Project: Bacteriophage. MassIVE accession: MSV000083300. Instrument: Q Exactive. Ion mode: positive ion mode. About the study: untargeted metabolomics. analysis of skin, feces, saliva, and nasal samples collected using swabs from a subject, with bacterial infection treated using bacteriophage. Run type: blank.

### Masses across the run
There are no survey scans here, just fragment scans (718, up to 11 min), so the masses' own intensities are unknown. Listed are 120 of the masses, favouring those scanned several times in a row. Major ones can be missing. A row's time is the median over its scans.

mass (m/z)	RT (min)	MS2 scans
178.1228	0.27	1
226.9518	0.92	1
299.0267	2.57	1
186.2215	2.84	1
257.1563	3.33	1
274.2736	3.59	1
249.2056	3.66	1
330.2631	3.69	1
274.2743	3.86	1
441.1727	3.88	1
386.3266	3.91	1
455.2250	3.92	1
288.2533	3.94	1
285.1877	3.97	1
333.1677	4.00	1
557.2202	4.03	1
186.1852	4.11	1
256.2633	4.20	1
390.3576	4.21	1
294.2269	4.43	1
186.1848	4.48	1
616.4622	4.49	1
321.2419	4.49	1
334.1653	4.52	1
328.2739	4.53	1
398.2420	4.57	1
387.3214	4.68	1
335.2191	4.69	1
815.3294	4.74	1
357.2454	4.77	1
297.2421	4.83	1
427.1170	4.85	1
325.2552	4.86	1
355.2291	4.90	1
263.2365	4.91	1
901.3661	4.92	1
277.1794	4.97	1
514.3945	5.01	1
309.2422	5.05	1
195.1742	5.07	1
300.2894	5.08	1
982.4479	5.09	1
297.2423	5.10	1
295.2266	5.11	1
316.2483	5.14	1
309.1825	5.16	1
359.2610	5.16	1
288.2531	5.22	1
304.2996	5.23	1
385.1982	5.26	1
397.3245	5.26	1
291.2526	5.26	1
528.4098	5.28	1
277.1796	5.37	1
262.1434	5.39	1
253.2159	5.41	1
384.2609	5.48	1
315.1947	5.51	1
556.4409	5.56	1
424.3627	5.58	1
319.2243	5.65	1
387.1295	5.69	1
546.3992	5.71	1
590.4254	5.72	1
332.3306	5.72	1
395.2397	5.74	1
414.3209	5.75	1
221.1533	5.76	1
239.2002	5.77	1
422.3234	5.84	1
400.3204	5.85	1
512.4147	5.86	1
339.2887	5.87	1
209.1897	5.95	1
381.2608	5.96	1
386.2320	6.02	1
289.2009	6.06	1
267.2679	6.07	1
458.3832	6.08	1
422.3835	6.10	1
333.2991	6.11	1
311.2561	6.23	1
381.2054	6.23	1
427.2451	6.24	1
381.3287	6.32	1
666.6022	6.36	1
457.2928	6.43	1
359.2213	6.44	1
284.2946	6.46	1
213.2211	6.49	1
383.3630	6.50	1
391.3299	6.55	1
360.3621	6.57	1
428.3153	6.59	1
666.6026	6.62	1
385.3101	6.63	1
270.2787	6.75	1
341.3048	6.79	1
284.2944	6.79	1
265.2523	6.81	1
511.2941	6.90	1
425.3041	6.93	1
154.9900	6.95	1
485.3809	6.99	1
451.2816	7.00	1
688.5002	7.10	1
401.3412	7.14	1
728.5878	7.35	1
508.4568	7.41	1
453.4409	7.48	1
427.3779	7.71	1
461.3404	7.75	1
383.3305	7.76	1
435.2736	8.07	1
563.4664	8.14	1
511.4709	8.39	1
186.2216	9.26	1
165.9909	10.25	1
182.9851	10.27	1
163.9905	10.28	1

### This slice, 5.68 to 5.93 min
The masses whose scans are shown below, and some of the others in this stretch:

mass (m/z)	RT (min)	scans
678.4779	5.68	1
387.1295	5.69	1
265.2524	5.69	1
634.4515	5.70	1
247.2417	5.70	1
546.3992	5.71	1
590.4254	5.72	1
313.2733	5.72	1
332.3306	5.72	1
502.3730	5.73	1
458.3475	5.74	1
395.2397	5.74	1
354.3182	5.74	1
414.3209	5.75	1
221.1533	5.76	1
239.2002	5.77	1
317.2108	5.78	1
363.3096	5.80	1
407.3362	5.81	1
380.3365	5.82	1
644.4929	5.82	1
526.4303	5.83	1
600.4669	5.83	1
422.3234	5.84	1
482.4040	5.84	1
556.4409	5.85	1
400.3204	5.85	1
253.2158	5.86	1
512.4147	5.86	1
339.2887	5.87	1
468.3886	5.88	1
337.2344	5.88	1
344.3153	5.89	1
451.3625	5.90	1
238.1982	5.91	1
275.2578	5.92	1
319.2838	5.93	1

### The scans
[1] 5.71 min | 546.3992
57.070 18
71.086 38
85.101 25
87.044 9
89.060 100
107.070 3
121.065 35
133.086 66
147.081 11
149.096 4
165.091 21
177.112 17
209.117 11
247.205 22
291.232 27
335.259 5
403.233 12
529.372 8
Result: [M+NH4]+ of C29H52O8; a weak lead is CCCCCCCCCc1ccc(OCCOCCOCCOCCOCCOCCOCCO)cc1 or something close to it. Likely class: Benzene and substituted derivatives.
Peak formulas, by exact mass:
57.070: C4H9+
71.086: C5H11+
85.101: C6H13+
87.044: C4H7O2+
121.065: C8H9O+
147.081: C10H11O+
165.091: C10H13O2+
209.117: C12H17O3+
247.205: C17H27O+
291.232: C19H31O2+
403.233: C20H35O8+
529.372: C29H53O8+
Chance of each structure for C29H52O8 [M+NH4]+:
CCCCCCCCCc1ccc(OCCOCCOCCOCCOCCOCCOCCO)cc1, p=0.22
CCCCCCC(C)(C)c1ccc(OCCOCCOCCOCCOCCOCCOCCO)cc1, p=0.18
other, p=0.60

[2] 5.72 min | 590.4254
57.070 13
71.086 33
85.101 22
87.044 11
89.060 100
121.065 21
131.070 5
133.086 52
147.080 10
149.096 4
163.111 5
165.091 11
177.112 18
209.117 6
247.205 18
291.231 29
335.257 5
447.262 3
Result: C31H60NO9+; most likely C31H56O9 as [M+NH4]+. No structure assigned. Likely class: Phenol ethers.
Peak formulas, by exact mass:
57.070: C4H9+
71.086: C5H11+
85.101: C6H13+
87.044: C4H7O2+
121.065: C8H9O+
131.070: C6H11O3+
147.080: C10H11O+
163.111: C11H15O+
165.091: C10H13O2+
209.117: C12H17O3+
247.205: C17H27O+
291.231: C19H31O2+
Chance of each structure for C31H56O9 [M+NH4]+:
CCCCCCCCCc1ccc(OCCOCCOCCOCCOCCOCCOCCOCCO)cc1, p=0.42
CCCCCCC(C)(C)c1ccc(OCCOCCOCCOCCOCCOCCOCCOCCO)cc1, p=0.07
CCC(C)CCC(CC)c1ccc(OCCOCCOCCOCCOCCOCCOCCOCCO)cc1, p=0.03
other, p=0.48

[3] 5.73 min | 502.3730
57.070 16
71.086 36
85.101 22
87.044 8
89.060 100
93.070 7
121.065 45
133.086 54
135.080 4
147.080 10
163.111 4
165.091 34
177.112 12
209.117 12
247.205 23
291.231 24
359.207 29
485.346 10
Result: The ion is C27H52NO7+. Likely class: Benzene and substituted derivatives.
Peak formulas, by exact mass:
57.070: C4H9+
71.086: C5H11+
85.101: C6H13+
87.044: C4H7O2+
93.070: C7H9+
121.065: C8H9O+
135.080: C9H11O+
147.080: C10H11O+
163.111: C11H15O+
165.091: C10H13O2+
209.117: C12H17O3+
247.205: C17H27O+
359.207: C18H31O7+
485.346: C27H49O7+

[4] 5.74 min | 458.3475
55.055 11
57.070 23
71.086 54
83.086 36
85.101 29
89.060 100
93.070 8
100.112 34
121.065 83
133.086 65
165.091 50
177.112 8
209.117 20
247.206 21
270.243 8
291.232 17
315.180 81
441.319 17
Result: The ion is C25H48NO6+. Likely class: Benzene and substituted derivatives.
Peak formulas, by exact mass:
55.055: C4H7+
57.070: C4H9+
71.086: C5H11+
83.086: C6H11+
85.101: C6H13+
93.070: C7H9+
121.065: C8H9O+
165.091: C10H13O2+
209.117: C12H17O3+
247.206: C17H27O+
270.243: C16H32NO2+
315.180: C16H27O6+

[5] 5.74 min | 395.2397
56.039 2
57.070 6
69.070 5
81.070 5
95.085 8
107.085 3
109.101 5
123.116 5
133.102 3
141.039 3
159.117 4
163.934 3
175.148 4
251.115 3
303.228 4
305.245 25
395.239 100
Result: Best ion formula, uncertain: C20H36NaO6+.
Peak formulas, by exact mass:
57.070: C4H9+
69.070: C5H9+
81.070: C6H9+
95.085: C7H11+
107.085: C8H11+
109.101: C8H13+
123.116: C9H15+
133.102: C10H13+
141.039: C3H9O6+
159.117: C12H15+
175.148: C13H19+
305.245: C18H34NaO2+
395.239: C20H36NaO6+ (precursor)

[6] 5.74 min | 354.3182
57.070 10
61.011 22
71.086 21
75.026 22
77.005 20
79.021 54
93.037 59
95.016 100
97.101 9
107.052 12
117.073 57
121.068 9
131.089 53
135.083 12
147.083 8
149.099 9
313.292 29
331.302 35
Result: By mass alone: 97.101 C7H13+, 71.086 C5H11+, 57.070 C4H9+.

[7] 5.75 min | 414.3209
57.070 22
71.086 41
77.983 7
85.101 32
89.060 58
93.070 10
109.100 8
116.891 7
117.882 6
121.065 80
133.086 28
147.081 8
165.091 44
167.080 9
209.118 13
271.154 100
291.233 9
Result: [M+NH4]+ of C23H40O5; a weak lead is nonoxynol 4, CCCCCCCCCc1ccc(OCCOCCOCCOCCO)cc1 or something close to it.
Peak formulas, by exact mass:
57.070: C4H9+
71.086: C5H11+
85.101: C6H13+
93.070: C7H9+
109.100: C8H13+
121.065: C8H9O+
147.081: C10H11O+
165.091: C10H13O2+
209.118: C12H17O3+
271.154: C14H23O5+

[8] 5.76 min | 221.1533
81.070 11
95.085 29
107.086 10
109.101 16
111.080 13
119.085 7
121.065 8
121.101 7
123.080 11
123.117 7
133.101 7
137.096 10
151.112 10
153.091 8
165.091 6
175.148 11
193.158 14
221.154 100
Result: C14H21O2+; most likely C14H20O2 as [M+H]+. No structure assigned.
Peak formulas, by exact mass:
81.070: C6H9+
95.085: C7H11+
107.086: C8H11+
109.101: C8H13+
111.080: C7H11O+
119.085: C9H11+
121.065: C8H9O+
121.101: C9H13+
123.080: C8H11O+
123.117: C9H15+
133.101: C10H13+
137.096: C9H13O+
151.112: C10H15O+
153.091: C9H13O2+
165.091: C10H13O2+
175.148: C13H19+
193.158: C13H21O+
221.154: C14H21O2+ (precursor)
Chance of each structure for C14H20O2 [M+H]+:
2,6-Di-tert-butyl-1,4-benzoquinone, CC(C)(C)C1=CC(=O)C=C(C(C)(C)C)C1=O, p=0.28
3,5-Di-tert-butyl-o-benzoquinone, CC(C)(C)C1=CC(=O)C(=O)C(C(C)(C)C)=C1, p=0.07
CC(C)(C)C1=CC(=O)C(C(C)(C)C)=CC1=O, p=0.05
other, p=0.60

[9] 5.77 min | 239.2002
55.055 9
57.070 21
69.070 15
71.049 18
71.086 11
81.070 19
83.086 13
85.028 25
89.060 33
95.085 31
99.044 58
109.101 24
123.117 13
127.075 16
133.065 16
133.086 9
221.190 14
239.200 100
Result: C15H27O2+; most likely C15H26O2 as [M+H]+. No structure assigned.
Peak formulas, by exact mass:
55.055: C4H7+
57.070: C4H9+
69.070: C5H9+
71.049: C4H7O+
71.086: C5H11+
81.070: C6H9+
83.086: C6H11+
85.028: C4H5O2+
95.085: C7H11+
99.044: C5H7O2+
109.101: C8H13+
123.117: C9H15+
127.075: C7H11O2+
221.190: C15H25O+
239.200: C15H27O2+ (precursor)

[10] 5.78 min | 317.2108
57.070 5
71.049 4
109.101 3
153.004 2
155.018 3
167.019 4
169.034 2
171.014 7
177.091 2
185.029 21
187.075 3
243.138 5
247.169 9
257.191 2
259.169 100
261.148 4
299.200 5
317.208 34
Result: The ion is C20H29O3+.
Peak formulas, by exact mass:
57.070: C4H9+
243.138: C16H19O2+
247.169: C16H23O2+
259.169: C17H23O2+
299.200: C20H27O2+
317.208: C20H29O3+ (precursor)

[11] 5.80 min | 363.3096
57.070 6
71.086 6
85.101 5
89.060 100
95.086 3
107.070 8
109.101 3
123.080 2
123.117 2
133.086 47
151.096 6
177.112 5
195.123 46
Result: [M+H]+ of C20H42O5; a weak lead is 3,6,9,12-Tetraoxatetracosan-1-ol, CCCCCCCCCCCCOCCOCCOCCOCCO or something close to it. Likely class: Organooxygen compounds.
Peak formulas, by exact mass:
57.070: C4H9+
71.086: C5H11+
85.101: C6H13+
107.070: C4H11O3+
151.096: C6H15O4+
195.123: C8H19O5+

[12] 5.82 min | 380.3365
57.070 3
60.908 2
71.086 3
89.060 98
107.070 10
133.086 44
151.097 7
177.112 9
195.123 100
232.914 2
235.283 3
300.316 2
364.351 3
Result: Comes out with scan 11, and together they fit one molecule, C20H42O5, as [M+H]+ there and [M+NH4]+ here. [M+NH4]+ of C20H42O5; a weak lead is 3,6,9,12-Tetraoxatetracosan-1-ol, CCCCCCCCCCCCOCCOCCOCCOCCO or something close to it. Likely class: Organooxygen compounds.
Peak formulas, by exact mass:
107.070: C4H11O3+
151.097: C6H15O4+
195.123: C8H19O5+

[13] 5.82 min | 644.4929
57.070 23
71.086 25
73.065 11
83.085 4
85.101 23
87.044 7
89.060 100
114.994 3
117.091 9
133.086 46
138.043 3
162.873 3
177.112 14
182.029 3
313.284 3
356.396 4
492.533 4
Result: [M+NH4]+ of C32H66O11; a weak lead is CCCCCCCCCCCCOCCOCCOCCOCCOCCOCCOCCOCCOCCOCCO or something close to it. Likely class: Organooxygen compounds.
Peak formulas, by exact mass:
57.070: C4H9+
71.086: C5H11+
73.065: C4H9O+
85.101: C6H13+
87.044: C4H7O2+
89.060: C4H9O2+
117.091: C6H13O2+
133.086: C6H13O3+
177.112: C8H17O4+

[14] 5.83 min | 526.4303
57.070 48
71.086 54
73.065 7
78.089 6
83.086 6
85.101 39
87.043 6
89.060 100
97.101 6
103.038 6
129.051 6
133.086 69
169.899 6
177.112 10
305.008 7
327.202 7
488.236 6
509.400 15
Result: [M+NH4]+ of C27H56O8; a weak lead is CCCCCCCCCCCCCOCCOCCOCCOCCOCCOCCOCCO or something close to it. Likely class: Organooxygen compounds.
Peak formulas, by exact mass:
57.070: C4H9+
71.086: C5H11+
73.065: C4H9O+
83.086: C6H11+
85.101: C6H13+
87.043: C4H7O2+
97.101: C7H13+
103.038: C4H7O3+
327.202: C14H31O8+

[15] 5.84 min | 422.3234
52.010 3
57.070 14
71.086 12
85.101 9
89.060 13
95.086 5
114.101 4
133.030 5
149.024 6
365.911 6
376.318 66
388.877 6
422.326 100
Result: C23H45NNaO4+; most likely C23H45NO4 as [M+Na]+. No structure assigned. Another ion of the same compound would help confirm this.
Peak formulas, by exact mass:
57.070: C4H9+
71.086: C5H11+
85.101: C6H13+
95.086: C7H11+
376.318: C22H43NNaO2+
422.326: C23H45NNaO4+ (precursor)

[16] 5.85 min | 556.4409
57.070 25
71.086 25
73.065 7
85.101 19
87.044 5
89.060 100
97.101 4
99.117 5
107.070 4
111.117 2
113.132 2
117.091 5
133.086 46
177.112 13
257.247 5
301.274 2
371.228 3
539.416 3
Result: Likely Octaethylene glycol monododecyl ether, CCCCCCCCCCCCOCCOCCOCCOCCOCCOCCOCCOCCO or a close isomer (C28H58O9, [M+NH4]+). Likely class: Organooxygen compounds.
Peak formulas, by exact mass:
57.070: C4H9+
71.086: C5H11+
73.065: C4H9O+
85.101: C6H13+
87.044: C4H7O2+
89.060: C4H9O2+
99.117: C7H15+
107.070: C4H11O3+
117.091: C6H13O2+
133.086: C6H13O3+
177.112: C8H17O4+
257.247: C16H33O2+

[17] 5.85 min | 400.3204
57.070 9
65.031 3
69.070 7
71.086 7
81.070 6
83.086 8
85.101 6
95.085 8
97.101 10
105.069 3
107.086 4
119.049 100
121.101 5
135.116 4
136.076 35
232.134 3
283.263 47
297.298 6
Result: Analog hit: FA 18:1 amide of tyramine | [M+H]+ | delta -2.0157 | -H2. Formula C26H41NO2, [M+H]+. The scaffold is a hypothesis.
Peak formulas, by exact mass:
81.070: C6H9+
83.086: C6H11+
95.085: C7H11+
97.101: C7H13+
105.069: C8H9+
107.086: C8H11+
119.049: C8H7O+
121.101: C9H13+
135.116: C10H15+
136.076: C8H10NO+

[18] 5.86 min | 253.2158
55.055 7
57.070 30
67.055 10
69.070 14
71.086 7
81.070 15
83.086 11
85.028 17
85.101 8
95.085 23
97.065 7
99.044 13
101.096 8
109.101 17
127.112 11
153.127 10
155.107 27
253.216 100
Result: The ion is C16H29O2+.
Peak formulas, by exact mass:
55.055: C4H7+
57.070: C4H9+
67.055: C5H7+
69.070: C5H9+
71.086: C5H11+
81.070: C6H9+
83.086: C6H11+
85.028: C4H5O2+
85.101: C6H13+
95.085: C7H11+
97.065: C6H9O+
99.044: C5H7O2+
101.096: C6H13O+
109.101: C8H13+
127.112: C8H15O+
153.127: C10H17O+
155.107: C9H15O2+
253.216: C16H29O2+ (precursor)

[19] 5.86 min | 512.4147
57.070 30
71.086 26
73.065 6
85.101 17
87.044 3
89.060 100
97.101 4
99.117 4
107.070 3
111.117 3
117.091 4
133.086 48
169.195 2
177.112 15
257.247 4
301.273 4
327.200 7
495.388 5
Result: [M+NH4]+ of C26H54O8; a weak lead is Dodecylheptaglycol, CCCCCCCCCCCCOCCOCCOCCOCCOCCOCCOCCO or something close to it. Likely class: Organooxygen compounds.
Peak formulas, by exact mass:
57.070: C4H9+
71.086: C5H11+
73.065: C4H9O+
85.101: C6H13+
89.060: C4H9O2+
133.086: C6H13O3+
177.112: C8H17O4+
257.247: C16H33O2+
495.388: C26H55O8+

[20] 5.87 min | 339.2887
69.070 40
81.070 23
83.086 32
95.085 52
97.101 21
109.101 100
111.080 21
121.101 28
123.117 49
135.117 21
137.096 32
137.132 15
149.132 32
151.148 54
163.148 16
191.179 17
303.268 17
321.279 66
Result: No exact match. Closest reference: FA 18:2;O ([M+H]+ 297.2424), shifted by +42.0470 (+C3H6). Likely C21H38O3, observed as [M+H]+. The formula is firmer than the structure.
Peak formulas, by exact mass:
69.070: C5H9+
81.070: C6H9+
83.086: C6H11+
95.085: C7H11+
97.101: C7H13+
109.101: C8H13+
111.080: C7H11O+
121.101: C9H13+
123.117: C9H15+
135.117: C10H15+
137.132: C10H17+
149.132: C11H17+
151.148: C11H19+
163.148: C12H19+
191.179: C14H23+
303.268: C21H35O+
321.279: C21H37O2+

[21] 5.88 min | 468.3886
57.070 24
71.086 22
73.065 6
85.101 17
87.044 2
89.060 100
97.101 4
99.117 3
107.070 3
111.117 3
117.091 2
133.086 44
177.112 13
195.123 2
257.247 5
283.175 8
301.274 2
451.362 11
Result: [M+NH4]+ of C24H50O7; a weak lead is Hexaethylene glycol monododecyl ether, CCCCCCCCCCCCOCCOCCOCCOCCOCCOCCO or something close to it. Likely class: Organooxygen compounds.
Peak formulas, by exact mass:
57.070: C4H9+
71.086: C5H11+
73.065: C4H9O+
85.101: C6H13+
257.247: C16H33O2+
283.175: C12H27O7+
451.362: C24H51O7+

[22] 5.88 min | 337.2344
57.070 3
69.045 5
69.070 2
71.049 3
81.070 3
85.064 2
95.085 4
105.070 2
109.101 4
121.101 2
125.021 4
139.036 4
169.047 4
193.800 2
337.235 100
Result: Best ion formula, uncertain: C18H34NaO4+. This spectrum alone may not be enough to confirm it.
Peak formulas, by exact mass:
57.070: C4H9+
69.070: C5H9+
71.049: C4H7O+
81.070: C6H9+
85.064: C5H9O+
95.085: C7H11+
105.070: C8H9+
109.101: C8H13+
121.101: C9H13+
125.021: C4H6NaO3+
139.036: C5H8NaO3+
169.047: C6H10NaO4+
337.235: C18H34NaO4+ (precursor)

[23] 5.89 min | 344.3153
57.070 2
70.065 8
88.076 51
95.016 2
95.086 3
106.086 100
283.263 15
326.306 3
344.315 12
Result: Likely N,N-bis(2-hydroxyethyl)hexadecanamide, CCCCCCCCCCCCCCCC(=O)N(CCO)CCO or a close isomer (C20H41NO3, [M+H]+). Likely class: Fatty Acyls.
Peak formulas, by exact mass:
70.065: C4H8N+
88.076: C4H10NO+
106.086: C4H12NO2+
283.263: C18H35O2+
344.315: C20H42NO3+ (precursor)

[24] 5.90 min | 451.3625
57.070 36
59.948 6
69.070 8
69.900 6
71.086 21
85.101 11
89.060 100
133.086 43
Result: Appears at about the same time as scan 21, and together they fit one molecule, C24H50O7, as [M+NH4]+ there and [M+H]+ here. [M+H]+ of C24H50O7; a weak lead is Hexaethylene glycol monododecyl ether, CCCCCCCCCCCCOCCOCCOCCOCCOCCOCCO or something close to it. Likely class: Organooxygen compounds.
Peak formulas, by exact mass:
57.070: C4H9+
69.070: C5H9+
71.086: C5H11+
85.101: C6H13+

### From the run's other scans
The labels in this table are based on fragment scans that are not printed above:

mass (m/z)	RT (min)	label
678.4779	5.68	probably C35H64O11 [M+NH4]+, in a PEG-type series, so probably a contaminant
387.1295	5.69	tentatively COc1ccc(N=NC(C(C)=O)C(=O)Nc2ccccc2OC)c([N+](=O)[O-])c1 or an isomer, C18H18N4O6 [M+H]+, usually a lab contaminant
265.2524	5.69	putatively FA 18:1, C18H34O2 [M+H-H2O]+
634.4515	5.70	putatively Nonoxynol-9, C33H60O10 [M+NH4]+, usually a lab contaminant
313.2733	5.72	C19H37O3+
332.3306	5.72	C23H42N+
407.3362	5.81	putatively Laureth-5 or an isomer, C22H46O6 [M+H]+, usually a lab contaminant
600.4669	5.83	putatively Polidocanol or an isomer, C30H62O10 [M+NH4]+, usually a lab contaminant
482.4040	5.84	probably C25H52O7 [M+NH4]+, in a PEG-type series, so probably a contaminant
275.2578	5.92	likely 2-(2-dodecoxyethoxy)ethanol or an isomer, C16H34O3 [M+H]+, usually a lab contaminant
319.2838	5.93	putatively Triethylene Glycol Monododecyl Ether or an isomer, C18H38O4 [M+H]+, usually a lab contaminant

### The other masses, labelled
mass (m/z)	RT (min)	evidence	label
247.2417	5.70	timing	probably [M+H-2H2O]+ of the molecule that gives 265.2524 (putatively FA 18:1)
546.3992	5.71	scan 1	tentatively CCCCCCCCCc1ccc(OCCOCCOCCOCCOCCOCCOCCO)cc1 or an isomer, C29H52O8 [M+NH4]+, usually a lab contaminant
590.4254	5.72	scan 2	probably C31H56O9 [M+NH4]+, in a PEG-type series, so probably a contaminant
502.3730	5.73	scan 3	C27H52NO7+, in a PEG-type series, so probably a contaminant
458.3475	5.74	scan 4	C25H48NO6+, in a PEG-type series, so probably a contaminant
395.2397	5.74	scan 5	tentatively C20H36NaO6+
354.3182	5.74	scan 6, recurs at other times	not assigned (perhaps background, or a peak's tail)
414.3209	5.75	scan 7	tentatively nonoxynol 4 or an isomer, C23H40O5 [M+NH4]+, usually a lab contaminant
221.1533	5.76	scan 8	probably C14H20O2 [M+H]+
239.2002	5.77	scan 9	probably C15H26O2 [M+H]+
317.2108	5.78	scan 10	C20H29O3+
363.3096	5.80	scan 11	tentatively 3,6,9,12-Tetraoxatetracosan-1-ol or an isomer, C20H42O5 [M+H]+, usually a lab contaminant
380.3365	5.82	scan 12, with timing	probably [M+NH4]+ of the molecule that gives 363.3096 (tentatively 3,6,9,12-Tetraoxatetracosan-1-ol or an isomer), usually a lab contaminant
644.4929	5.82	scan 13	tentatively CCCCCCCCCCCCOCCOCCOCCOCCOCCOCCOCCOCCOCCOCCO or an isomer, C32H66O11 [M+NH4]+, usually a lab contaminant
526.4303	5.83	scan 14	tentatively CCCCCCCCCCCCCOCCOCCOCCOCCOCCOCCOCCO or an isomer, C27H56O8 [M+NH4]+, usually a lab contaminant
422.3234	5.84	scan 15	probably C23H45NO4 [M+Na]+
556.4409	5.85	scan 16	likely Octaethylene glycol monododecyl ether or an isomer, C28H58O9 [M+NH4]+, usually a lab contaminant
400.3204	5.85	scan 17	probably C26H41NO2 [M+H]+
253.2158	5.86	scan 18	C16H29O2+
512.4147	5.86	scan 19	tentatively Dodecylheptaglycol or an isomer, C26H54O8 [M+NH4]+, usually a lab contaminant
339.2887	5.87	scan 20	probably C21H38O3 [M+H]+
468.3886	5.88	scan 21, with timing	probably [M+NH4]+ of the molecule that gives 451.3625 (tentatively Hexaethylene glycol monododecyl ether or an isomer), usually a lab contaminant
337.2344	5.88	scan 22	tentatively C18H34NaO4+
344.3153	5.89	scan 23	likely N,N-bis(2-hydroxyethyl)hexadecanamide or an isomer, C20H41NO3 [M+H]+, usually a lab contaminant
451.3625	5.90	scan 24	tentatively Hexaethylene glycol monododecyl ether or an isomer, C24H50O7 [M+H]+, usually a lab contaminant
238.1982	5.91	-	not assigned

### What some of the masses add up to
- At 5.69 min, 2 masses probably come from one molecule, putatively FA 18:1 (C18H34O2): 265.2524 [M+H-H2O]+ and 247.2417 [M+H-2H2O]+.
- At 5.80 min, 2 masses probably come from one molecule, tentatively 3,6,9,12-Tetraoxatetracosan-1-ol or an isomer (C20H42O5), usually a lab contaminant: 363.3096 [M+H]+ and 380.3365 [M+NH4]+.
- At 5.90 min, 2 masses probably come from one molecule, tentatively Hexaethylene glycol monododecyl ether or an isomer (C24H50O7), usually a lab contaminant: 451.3625 [M+H]+ and 468.3886 [M+NH4]+.